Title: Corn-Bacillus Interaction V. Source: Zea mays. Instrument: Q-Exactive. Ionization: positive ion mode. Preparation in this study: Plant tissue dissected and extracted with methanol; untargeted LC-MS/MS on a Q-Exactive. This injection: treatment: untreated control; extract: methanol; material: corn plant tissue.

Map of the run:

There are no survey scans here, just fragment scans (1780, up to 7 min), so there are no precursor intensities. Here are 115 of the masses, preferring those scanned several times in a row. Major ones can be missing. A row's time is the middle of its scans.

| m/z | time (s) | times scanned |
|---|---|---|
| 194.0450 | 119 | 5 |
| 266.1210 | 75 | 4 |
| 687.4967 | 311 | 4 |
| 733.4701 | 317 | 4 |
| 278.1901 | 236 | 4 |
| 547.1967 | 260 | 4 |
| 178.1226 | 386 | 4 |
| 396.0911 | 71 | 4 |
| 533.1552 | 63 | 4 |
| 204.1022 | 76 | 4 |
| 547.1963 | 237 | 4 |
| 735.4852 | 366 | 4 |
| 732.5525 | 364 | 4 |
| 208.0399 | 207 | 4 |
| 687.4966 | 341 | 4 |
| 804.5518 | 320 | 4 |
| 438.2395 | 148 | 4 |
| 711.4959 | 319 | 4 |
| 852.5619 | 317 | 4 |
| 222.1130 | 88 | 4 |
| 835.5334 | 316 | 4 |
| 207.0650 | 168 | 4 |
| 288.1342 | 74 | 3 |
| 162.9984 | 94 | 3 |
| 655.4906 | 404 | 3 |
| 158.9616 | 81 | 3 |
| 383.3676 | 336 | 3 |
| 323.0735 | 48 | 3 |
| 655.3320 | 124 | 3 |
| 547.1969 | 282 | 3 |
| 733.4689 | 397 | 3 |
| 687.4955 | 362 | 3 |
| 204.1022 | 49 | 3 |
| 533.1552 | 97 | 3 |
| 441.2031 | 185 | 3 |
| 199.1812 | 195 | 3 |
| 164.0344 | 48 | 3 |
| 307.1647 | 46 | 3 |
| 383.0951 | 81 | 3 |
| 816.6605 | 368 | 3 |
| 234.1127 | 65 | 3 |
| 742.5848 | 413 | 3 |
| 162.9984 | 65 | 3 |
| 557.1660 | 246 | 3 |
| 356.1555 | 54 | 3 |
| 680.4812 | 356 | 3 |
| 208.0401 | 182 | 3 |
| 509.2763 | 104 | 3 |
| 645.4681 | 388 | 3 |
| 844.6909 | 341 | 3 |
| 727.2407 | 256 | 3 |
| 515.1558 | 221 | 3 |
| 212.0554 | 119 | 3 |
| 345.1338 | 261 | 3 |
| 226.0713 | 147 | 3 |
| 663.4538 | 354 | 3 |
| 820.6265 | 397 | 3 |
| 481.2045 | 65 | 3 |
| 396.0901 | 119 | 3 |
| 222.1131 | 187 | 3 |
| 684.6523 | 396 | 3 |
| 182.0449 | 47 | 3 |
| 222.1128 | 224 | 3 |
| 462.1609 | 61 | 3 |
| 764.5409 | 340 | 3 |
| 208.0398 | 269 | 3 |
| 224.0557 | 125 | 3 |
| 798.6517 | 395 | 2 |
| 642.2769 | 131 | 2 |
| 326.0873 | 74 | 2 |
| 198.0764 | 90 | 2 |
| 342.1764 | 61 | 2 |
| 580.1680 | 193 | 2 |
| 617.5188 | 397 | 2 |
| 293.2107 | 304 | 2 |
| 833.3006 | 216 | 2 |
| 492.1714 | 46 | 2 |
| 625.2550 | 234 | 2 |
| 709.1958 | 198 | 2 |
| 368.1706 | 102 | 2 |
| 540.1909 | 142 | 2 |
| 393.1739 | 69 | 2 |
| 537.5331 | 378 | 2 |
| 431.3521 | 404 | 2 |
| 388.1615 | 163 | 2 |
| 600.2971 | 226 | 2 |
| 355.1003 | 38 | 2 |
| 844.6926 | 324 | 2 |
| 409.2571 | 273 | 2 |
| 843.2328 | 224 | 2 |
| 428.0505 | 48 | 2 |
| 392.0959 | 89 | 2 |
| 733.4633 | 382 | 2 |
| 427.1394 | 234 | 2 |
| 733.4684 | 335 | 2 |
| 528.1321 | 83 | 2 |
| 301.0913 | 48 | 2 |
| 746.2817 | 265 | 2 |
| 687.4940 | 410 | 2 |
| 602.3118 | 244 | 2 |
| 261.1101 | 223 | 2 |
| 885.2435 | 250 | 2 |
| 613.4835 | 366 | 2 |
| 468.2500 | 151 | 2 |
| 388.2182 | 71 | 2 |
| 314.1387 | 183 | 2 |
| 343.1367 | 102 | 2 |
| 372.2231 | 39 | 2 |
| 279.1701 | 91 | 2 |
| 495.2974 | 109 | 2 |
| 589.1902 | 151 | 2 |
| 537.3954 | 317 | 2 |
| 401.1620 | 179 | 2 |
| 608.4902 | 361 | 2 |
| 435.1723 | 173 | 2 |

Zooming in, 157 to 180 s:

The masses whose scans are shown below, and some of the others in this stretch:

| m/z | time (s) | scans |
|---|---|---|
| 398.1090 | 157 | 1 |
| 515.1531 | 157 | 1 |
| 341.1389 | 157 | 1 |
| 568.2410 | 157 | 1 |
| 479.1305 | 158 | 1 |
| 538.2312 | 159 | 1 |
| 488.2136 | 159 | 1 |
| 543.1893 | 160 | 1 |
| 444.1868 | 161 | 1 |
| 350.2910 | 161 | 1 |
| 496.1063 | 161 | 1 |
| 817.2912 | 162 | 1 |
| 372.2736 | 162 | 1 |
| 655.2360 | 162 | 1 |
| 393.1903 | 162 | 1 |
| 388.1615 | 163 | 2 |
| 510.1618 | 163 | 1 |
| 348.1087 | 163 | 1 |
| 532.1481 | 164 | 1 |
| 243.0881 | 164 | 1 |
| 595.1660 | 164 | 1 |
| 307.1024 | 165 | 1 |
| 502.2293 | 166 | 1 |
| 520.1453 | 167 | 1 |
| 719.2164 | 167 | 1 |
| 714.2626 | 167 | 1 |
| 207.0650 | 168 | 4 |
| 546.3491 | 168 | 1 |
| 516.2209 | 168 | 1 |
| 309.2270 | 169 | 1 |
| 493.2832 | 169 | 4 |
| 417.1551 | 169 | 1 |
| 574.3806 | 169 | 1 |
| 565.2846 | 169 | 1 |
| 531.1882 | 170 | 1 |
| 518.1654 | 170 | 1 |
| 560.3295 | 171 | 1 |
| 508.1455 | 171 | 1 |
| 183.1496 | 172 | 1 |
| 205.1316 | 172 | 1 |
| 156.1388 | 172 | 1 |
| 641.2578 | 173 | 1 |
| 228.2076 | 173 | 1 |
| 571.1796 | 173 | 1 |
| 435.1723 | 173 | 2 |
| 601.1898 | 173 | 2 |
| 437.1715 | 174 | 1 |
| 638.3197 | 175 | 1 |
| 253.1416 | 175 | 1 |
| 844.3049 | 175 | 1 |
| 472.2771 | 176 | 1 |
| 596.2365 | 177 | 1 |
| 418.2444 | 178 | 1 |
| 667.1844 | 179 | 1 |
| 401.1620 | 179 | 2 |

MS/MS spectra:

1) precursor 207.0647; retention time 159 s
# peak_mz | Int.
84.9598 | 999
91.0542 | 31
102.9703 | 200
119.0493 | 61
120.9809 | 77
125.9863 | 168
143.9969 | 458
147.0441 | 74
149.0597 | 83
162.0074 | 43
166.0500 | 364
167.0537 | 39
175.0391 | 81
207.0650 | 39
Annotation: Reads as calcium adduct ion (CaC5H15N2O4+). (p = 0.87)

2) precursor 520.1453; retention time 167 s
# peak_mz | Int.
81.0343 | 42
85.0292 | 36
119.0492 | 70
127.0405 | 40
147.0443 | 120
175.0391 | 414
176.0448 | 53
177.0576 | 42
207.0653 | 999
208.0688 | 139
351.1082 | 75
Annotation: The ion is C24H26NO12+. (p = 0.97).
Peak formulas, by exact mass: 81.0343: C5H5O+ | 119.0492: C8H7O+ | 147.0443: C9H7O2+ | 175.0391: C10H7O3+ | 207.0653: C11H11O4+ | 351.1082: C17H19O8+

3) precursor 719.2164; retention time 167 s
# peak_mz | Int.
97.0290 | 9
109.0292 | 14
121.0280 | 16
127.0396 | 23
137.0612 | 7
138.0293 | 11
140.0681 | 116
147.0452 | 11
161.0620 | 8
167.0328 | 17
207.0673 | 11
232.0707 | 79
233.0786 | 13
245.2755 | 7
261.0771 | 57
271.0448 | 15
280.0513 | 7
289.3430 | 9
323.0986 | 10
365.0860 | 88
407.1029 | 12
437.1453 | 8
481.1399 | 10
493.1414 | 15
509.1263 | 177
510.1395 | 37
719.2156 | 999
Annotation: C32H40NaO17+; most likely C32H40O17 as [M+Na]+. No structure assigned. (p = 0.91).
Peak formulas, by exact mass: 97.0290: C5H5O2+ | 109.0292: C6H5O2+ | 121.0280: C7H5O2+ | 127.0396: C6H7O3+ | 232.0707: C11H13NaO4+• | 233.0786: C11H14NaO4+ | 261.0771: C14H13O5+ | 271.0448: C11H11O8+ | 323.0986: C12H19O10+ | 407.1029: C12H23O15+ | 437.1453: C21H25O10+ | 481.1399: C15H29O17+ | 493.1414: C16H29O17+ | 509.1263: C21H26NaO13+ | 719.2156: precursor

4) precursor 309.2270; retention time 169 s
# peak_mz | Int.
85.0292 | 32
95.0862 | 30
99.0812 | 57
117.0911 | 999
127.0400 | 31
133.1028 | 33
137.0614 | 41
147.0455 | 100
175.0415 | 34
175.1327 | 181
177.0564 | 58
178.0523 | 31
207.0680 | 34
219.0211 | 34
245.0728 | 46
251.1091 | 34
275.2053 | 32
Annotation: C15H33O6+; most likely C15H32O6 as [M+H]+. No structure assigned. A better scan would help confirm this. (p = 0.88).
Peak formulas, by exact mass: 99.0812: C6H11O+ | 117.0911: C6H13O2+ | 175.1327: C9H19O3+
Candidates for C15H32O6 [M+H]+, with the chance of each: PPG (5), CC(O)COC(C)COC(C)COC(C)COC(C)CO, p=20% | OCCCOCCCOCCCOCCCOCCCO, p=7% | CC(O)COCC(C)OC(C)COCC(C)OC(C)CO, p=3% | not listed, p=70%

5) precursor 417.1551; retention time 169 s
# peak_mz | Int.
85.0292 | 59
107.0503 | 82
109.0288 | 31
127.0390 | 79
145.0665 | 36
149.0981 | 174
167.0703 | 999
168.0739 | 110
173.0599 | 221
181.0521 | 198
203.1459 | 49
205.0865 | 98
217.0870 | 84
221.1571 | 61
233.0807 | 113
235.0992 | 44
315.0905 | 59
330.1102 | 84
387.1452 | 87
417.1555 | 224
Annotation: The ion is C22H25O8+. (p = 0.99).
Peak formulas, by exact mass: 85.0292: C4H5O2+ | 127.0390: C6H7O3+ | 167.0703: C9H11O3+ | 173.0599: C11H9O2+ | 205.0865: C12H13O3+ | 217.0870: C13H13O3+ | 233.0807: C13H13O4+ | 387.1452: C21H23O7+ (loss of CH2O) | 417.1555: precursor
Candidates for C22H26O9 [M+H-H2O]+, with the chance of each: Ciwujiatone, COc1cc(C(=O)C2COC(c3cc(OC)c(O)c(OC)c3)C2CO)cc(OC)c1O, p=30% | not listed, p=70%

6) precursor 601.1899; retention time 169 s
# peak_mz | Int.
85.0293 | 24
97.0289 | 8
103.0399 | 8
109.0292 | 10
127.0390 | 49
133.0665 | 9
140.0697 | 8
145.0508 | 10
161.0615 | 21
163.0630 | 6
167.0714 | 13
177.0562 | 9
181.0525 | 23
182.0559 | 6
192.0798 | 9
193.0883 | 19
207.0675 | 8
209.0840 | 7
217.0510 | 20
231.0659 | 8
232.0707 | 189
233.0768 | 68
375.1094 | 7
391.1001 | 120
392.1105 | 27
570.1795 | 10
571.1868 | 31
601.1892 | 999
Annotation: C28H34NaO13+; most likely C28H34O13 as [M+Na]+. No structure assigned. (p = 0.89).
Peak formulas, by exact mass: 85.0293: C4H5O2+ | 97.0289: C5H5O2+ | 103.0399: C4H7O3+ | 109.0292: C6H5O2+ | 127.0390: C6H7O3+ | 167.0714: C9H11O3+ | 231.0659: C13H11O4+ | 232.0707: C11H13NaO4+• | 391.1001: C17H20NaO9+ | 392.1105: C19H20O9+• | 601.1892: precursor
Candidates for C28H34O13 [M+Na]+, with the chance of each: COc1cc(C=CC(=O)OCC2OC(Oc3c(OC)cc(C=CCO)cc3OC)C(O)C(O)C2O)cc(OC)c1O (in silico), p=21% | not listed, p=79%

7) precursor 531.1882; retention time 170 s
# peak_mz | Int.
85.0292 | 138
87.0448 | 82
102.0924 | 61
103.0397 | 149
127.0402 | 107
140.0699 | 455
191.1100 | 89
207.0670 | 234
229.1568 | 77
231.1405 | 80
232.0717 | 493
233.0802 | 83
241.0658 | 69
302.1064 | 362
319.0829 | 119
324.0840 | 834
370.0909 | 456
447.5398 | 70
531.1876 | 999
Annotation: Low-mass fragments fit 103.0397 C4H7O3+, 87.0448 C4H7O2+.

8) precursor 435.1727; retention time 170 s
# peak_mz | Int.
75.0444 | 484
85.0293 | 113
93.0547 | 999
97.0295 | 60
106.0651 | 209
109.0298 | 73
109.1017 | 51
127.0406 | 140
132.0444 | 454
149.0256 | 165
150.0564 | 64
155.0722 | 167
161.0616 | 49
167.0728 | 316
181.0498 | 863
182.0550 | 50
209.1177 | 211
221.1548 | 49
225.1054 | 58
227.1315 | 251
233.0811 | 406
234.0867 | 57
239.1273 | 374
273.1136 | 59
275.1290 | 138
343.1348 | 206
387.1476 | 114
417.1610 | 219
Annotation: Losses from the precursor: H2O to 417.1610. Low-mass fragments fit 109.1017 C8H13+, 106.0651 C7H8N+, 93.0547 C3H9O3+, 75.0444 C3H7O2+. Formula candidates: C22H25F2N2O5+, score 0.09.

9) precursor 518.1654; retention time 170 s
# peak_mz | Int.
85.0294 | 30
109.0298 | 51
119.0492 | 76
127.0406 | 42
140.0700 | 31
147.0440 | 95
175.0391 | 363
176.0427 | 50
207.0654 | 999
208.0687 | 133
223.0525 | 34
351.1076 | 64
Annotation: The ion is C25H28NO11+. (p = 0.97). Likely class: Organooxygen compounds.
Peak formulas, by exact mass: 119.0492: C8H7O+ | 147.0440: C9H7O2+ | 175.0391: C10H7O3+ | 207.0654: C11H11O4+ | 351.1076: C17H19O8+

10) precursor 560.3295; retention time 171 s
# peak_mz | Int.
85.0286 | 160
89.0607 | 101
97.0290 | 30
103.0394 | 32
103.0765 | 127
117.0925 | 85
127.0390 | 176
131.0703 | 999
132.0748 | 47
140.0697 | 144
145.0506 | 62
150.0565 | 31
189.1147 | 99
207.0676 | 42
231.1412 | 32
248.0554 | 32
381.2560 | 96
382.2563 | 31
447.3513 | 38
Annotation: Best ion formula, uncertain: C24H50NO13+. (p = 0.68).
Peak formulas, by exact mass: 85.0286: C4H5O2+ | 89.0607: C4H9O2+ | 127.0390: C6H7O3+ | 131.0703: C6H11O3+ | 145.0506: C6H9O4+

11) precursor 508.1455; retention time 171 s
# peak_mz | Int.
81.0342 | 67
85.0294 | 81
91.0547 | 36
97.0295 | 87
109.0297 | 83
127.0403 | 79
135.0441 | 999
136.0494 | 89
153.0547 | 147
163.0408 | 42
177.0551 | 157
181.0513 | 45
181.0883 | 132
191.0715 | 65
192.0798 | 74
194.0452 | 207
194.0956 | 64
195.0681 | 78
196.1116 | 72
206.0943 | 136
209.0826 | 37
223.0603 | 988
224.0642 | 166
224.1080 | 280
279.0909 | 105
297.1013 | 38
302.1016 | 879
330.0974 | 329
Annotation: Best ion formula, uncertain: C23H26NO12+. (p = 0.56).
Peak formulas, by exact mass: 81.0342: C5H5O+ | 85.0294: C4H5O2+ | 135.0441: C8H7O2+ | 153.0547: C8H9O3+ | 177.0551: C10H9O3+ | 181.0883: C13H11N+• | 194.0452: C9H8NO4+ | 194.0956: C14H12N+ | 196.1116: C14H14N+ | 206.0943: C12H14O3+• | 223.0603: C11H11O5+ | 224.1080: C15H14NO+ | 302.1016: C16H16NO5+ | 330.0974: C17H16NO6+

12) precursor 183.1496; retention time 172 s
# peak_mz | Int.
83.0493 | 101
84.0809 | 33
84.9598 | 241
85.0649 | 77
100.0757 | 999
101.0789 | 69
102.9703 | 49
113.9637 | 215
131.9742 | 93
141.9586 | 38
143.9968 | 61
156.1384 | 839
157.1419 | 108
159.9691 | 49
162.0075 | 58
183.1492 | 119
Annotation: C10H19N2O+; most likely C10H18N2O as [M+H]+. No structure assigned. A better scan would help confirm this. (p = 0.88).
Peak formulas, by exact mass: 83.0493: C5H7O+ | 85.0649: C5H9O+ (loss of C5H10N2) | 100.0757: C5H10NO+ (loss of C5H9N) | 156.1384: C9H18NO+ (loss of HCN) | 183.1492: precursor

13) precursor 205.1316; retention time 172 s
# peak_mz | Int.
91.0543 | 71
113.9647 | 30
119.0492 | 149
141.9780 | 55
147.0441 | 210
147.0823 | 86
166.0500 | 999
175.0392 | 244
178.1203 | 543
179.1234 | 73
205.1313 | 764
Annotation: Comes out with scan 12, and the two masses fit one molecule, C10H18N2O, as [M+H]+ there and [M+Na]+ here. That would make the ion C10H18N2NaO+.

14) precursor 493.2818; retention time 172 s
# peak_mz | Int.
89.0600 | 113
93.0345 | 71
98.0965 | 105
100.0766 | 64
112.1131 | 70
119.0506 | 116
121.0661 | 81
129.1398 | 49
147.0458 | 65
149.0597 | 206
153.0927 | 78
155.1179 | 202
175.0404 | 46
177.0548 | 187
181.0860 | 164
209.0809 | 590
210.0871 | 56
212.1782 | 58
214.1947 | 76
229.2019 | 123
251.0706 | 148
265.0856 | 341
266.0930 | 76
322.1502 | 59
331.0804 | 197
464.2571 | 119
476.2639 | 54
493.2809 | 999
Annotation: [M+H]+ of C28H36N4O4; a weak lead is O=C1C2c3cc(ccc3OC2c2ccc(O)cc2)C2CC(O)=NCCCN1CCCCNCCCN2 or something close to it. A better scan would help confirm this. (p = 0.51).
Peak formulas, by exact mass: 93.0345: C6H5O+ | 98.0965: C6H12N+ | 100.0766: C5H10NO+ | 112.1131: C7H14N+ | 149.0597: C9H9O2+ | 155.1179: C8H15N2O+ | 177.0548: C10H9O3+ | 181.0860: C10H13O3+ | 209.0809: C11H13O4+ | 229.2019: C11H25N4O+ | 251.0706: C16H11O3+ | 265.0856: C17H13O3+ | 266.0930: C15H12N3O2+ | 493.2809: precursor
Candidates for C28H36N4O4 [M+H]+, with the chance of each: O=C1C2c3cc(ccc3OC2c2ccc(O)cc2)C2CC(O)=NCCCN1CCCCNCCCN2, p=30% | O=C1CC2NCCCCNCCCN(CCCN1)C(=O)C1c3cc2ccc3OC1c1ccc(O)cc1, p=7% | O=C1CC2NCCCNCCCCN(CCCN1)C(=O)C=Cc1ccc(O)c(c1)Oc1ccc2cc1, p=6% | O=C1CC2NCCCNCCCCN(CCCN1)C(=O)C1c3c(cccc32)OC1c1ccc(O)cc1, p=5% | not listed, p=52%

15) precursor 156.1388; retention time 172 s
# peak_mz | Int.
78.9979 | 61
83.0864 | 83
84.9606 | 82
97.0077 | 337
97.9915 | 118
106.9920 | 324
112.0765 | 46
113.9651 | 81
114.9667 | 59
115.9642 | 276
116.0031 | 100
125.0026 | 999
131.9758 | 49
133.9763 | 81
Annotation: The ion is C9H18NO+. May be an in-source fragment. Some main peaks are unassigned, so the spectrum may be mixed.

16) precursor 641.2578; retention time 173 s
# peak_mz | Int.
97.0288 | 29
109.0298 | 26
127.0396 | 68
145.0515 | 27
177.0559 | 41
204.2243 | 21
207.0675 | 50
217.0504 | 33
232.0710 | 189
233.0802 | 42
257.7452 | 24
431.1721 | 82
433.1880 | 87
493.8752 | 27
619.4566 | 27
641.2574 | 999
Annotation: Low-mass fragments fit 127.0396 C6H7O3+, 97.0288 C5H5O2+.

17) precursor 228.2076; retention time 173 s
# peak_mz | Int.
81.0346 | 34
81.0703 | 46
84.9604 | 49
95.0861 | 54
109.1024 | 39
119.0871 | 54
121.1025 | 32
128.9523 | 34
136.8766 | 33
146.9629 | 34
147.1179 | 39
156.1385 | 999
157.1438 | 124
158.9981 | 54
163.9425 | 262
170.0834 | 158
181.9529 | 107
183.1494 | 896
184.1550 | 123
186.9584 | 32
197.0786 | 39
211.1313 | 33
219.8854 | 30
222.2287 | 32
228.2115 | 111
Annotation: Best ion formula, uncertain: C12H26N3O+. A better scan would help confirm this. (p = 0.84).
Peak formulas, by exact mass: 81.0703: C6H9+ | 95.0861: C7H11+ | 156.1385: C9H18NO+ (loss of C3H8N2) | 183.1494: C10H19N2O+ (loss of C2H7N)

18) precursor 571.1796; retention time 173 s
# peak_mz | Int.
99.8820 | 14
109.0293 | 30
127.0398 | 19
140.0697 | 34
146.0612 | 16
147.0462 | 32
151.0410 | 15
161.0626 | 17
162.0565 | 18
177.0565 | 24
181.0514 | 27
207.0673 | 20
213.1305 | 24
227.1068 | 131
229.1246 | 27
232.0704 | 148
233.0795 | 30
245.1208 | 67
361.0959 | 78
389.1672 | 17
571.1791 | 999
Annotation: The ion is C27H32NaO12+. A better scan would help confirm this.

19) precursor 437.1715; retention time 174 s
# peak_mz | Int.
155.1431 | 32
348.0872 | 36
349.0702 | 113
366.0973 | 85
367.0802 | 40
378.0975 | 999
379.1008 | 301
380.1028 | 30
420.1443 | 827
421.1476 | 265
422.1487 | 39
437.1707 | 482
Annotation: Losses from the precursor: NH3 to 420.1443, C3H9N to 378.0975.

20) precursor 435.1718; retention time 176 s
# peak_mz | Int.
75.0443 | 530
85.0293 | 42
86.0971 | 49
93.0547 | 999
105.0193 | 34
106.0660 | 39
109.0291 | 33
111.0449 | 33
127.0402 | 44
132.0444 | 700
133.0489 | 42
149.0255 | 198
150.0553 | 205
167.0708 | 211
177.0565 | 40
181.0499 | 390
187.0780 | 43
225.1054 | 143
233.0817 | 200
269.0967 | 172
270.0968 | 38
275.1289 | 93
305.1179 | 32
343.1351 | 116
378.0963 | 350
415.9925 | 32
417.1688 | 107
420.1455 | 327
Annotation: Low-mass fragments fit 167.0708 C9H11O3+, 93.0547 C3H9O3+, 75.0443 C3H7O2+.

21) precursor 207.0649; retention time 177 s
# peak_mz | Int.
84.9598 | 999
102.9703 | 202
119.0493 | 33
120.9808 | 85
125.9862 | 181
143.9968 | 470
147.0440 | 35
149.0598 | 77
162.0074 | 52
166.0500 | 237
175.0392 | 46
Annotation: Reads as calcium adduct ion (CaC5H15N2O4+). (p = 0.87)

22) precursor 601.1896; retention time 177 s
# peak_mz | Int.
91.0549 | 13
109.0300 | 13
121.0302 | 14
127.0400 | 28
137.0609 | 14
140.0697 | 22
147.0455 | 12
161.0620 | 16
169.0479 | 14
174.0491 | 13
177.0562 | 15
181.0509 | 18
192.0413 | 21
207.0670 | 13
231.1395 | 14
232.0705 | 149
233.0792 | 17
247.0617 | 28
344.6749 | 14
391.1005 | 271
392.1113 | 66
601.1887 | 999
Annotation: Best ion formula, uncertain: C28H34NaO13+. (p = 0.80).
Peak formulas, by exact mass: 91.0549: C7H7+ | 127.0400: C6H7O3+ | 169.0479: C6H10NaO4+ | 232.0705: C11H13NaO4+• | 233.0792: C11H14NaO4+ | 391.1005: C17H20NaO9+ | 392.1113: C19H20O9+• | 601.1887: precursor

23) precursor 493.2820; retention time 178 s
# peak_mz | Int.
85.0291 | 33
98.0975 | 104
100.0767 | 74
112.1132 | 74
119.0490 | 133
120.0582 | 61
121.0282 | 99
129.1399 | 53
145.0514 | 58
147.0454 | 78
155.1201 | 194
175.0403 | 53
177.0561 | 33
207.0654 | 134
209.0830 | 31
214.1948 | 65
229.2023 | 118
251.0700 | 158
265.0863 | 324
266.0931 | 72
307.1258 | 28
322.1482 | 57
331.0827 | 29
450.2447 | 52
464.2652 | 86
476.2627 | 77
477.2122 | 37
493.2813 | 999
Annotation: [M+H]+ of C28H36N4O4; a weak lead is O=C1C2c3cc(ccc3OC2c2ccc(O)cc2)C2CC(O)=NCCCN1CCCCNCCCN2 or something close to it. A better scan would help confirm this. (p = 0.51).
Peak formulas, by exact mass: 85.0291: C4H5O2+ | 100.0767: C5H10NO+ | 119.0490: C8H7O+ | 121.0282: C7H5O2+ | 145.0514: C7H5N4+ | 207.0654: C11H11O4+ | 209.0830: C12H9N4+ | 229.2023: C11H25N4O+ | 251.0700: C16H11O3+ | 265.0863: C17H13O3+ | 266.0931: C15H12N3O2+ | 493.2813: precursor
Candidates for C28H36N4O4 [M+H]+, with the chance of each: O=C1C2c3cc(ccc3OC2c2ccc(O)cc2)C2CC(O)=NCCCN1CCCCNCCCN2, p=30% | O=C1CC2NCCCCNCCCN(CCCN1)C(=O)C1c3cc2ccc3OC1c1ccc(O)cc1, p=7% | O=C1CC2NCCCNCCCCN(CCCN1)C(=O)C=Cc1ccc(O)c(c1)Oc1ccc2cc1, p=6% | O=C1CC2NCCCNCCCCN(CCCN1)C(=O)C1c3c(cccc32)OC1c1ccc(O)cc1, p=5% | not listed, p=52%

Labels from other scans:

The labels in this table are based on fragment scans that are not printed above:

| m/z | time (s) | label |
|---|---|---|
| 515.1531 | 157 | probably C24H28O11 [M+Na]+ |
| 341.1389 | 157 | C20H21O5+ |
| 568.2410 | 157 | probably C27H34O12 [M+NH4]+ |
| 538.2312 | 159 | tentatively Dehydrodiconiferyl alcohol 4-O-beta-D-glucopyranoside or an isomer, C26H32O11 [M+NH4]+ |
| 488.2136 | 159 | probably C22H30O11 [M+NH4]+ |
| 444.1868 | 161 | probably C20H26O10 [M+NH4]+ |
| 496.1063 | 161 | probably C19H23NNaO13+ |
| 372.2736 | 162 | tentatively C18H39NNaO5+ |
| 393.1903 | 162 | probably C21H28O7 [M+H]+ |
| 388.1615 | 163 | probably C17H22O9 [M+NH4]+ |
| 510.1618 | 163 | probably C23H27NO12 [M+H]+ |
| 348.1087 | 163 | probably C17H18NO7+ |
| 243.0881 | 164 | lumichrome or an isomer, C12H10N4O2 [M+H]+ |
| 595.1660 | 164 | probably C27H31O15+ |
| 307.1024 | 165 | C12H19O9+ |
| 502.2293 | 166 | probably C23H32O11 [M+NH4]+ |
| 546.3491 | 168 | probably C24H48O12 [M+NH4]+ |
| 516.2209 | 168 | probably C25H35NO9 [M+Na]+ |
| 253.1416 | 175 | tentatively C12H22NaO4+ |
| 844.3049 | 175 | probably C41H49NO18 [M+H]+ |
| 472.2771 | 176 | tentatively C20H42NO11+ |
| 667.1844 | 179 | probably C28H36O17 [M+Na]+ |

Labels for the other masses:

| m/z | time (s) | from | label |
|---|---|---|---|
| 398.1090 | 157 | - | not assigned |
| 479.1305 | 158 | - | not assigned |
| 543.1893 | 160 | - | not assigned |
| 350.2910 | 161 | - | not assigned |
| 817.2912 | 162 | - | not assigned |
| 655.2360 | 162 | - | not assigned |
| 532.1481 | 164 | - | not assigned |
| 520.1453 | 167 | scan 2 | C24H26NO12+ |
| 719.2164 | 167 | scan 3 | probably C32H40O17 [M+Na]+ |
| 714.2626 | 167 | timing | probably [M+NH4]+ of the molecule that gives 719.2164 (C32H40O17) |
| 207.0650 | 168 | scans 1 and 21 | probably a calcium adduct ion |
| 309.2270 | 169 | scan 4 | probably C15H32O6 [M+H]+ |
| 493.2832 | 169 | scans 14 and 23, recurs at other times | tentatively O=C1C2c3cc(ccc3OC2c2ccc(O)cc2)C2CC(O)=NCCCN1CCCCNCCCN2 or an isomer, C28H36N4O4 [M+H]+ (perhaps background, or a peak's tail) |
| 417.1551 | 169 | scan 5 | C22H25O8+ |
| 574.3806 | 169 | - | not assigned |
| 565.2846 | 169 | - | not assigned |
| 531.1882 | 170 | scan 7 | not assigned |
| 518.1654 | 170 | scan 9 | C25H28NO11+ |
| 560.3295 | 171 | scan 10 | tentatively C24H50NO13+ |
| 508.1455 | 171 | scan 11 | tentatively C23H26NO12+ |
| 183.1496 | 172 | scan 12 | probably C10H18N2O [M+H]+ |
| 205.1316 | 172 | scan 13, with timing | probably [M+Na]+ of the molecule that gives 183.1496 (C10H18N2O) |
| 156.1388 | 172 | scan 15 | probably C9H18NO+ (the spectrum may be mixed) |
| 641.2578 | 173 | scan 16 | not assigned |
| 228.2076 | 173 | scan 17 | tentatively C12H26N3O+ |
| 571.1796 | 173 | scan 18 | probably C27H32NaO12+ |
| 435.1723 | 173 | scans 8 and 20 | not assigned |
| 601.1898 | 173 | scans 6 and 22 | probably C28H34O13 [M+Na]+ |
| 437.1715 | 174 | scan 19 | not assigned |
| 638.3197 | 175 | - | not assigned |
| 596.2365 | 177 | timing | probably [M+NH4]+ of the molecule that gives 601.1898 (C28H34O13) |
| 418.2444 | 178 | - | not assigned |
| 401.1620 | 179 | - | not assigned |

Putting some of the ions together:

- At 167 s, 2 masses probably come from one molecule, C32H40O17: 719.2164 [M+Na]+ and 714.2626 [M+NH4]+.
- At 172 s, 2 masses probably come from one molecule, C10H18N2O: 183.1496 [M+H]+ and 205.1316 [M+Na]+.
- At 173 s, 2 masses probably come from one molecule, C28H34O13: 601.1898 [M+Na]+ and 596.2365 [M+NH4]+.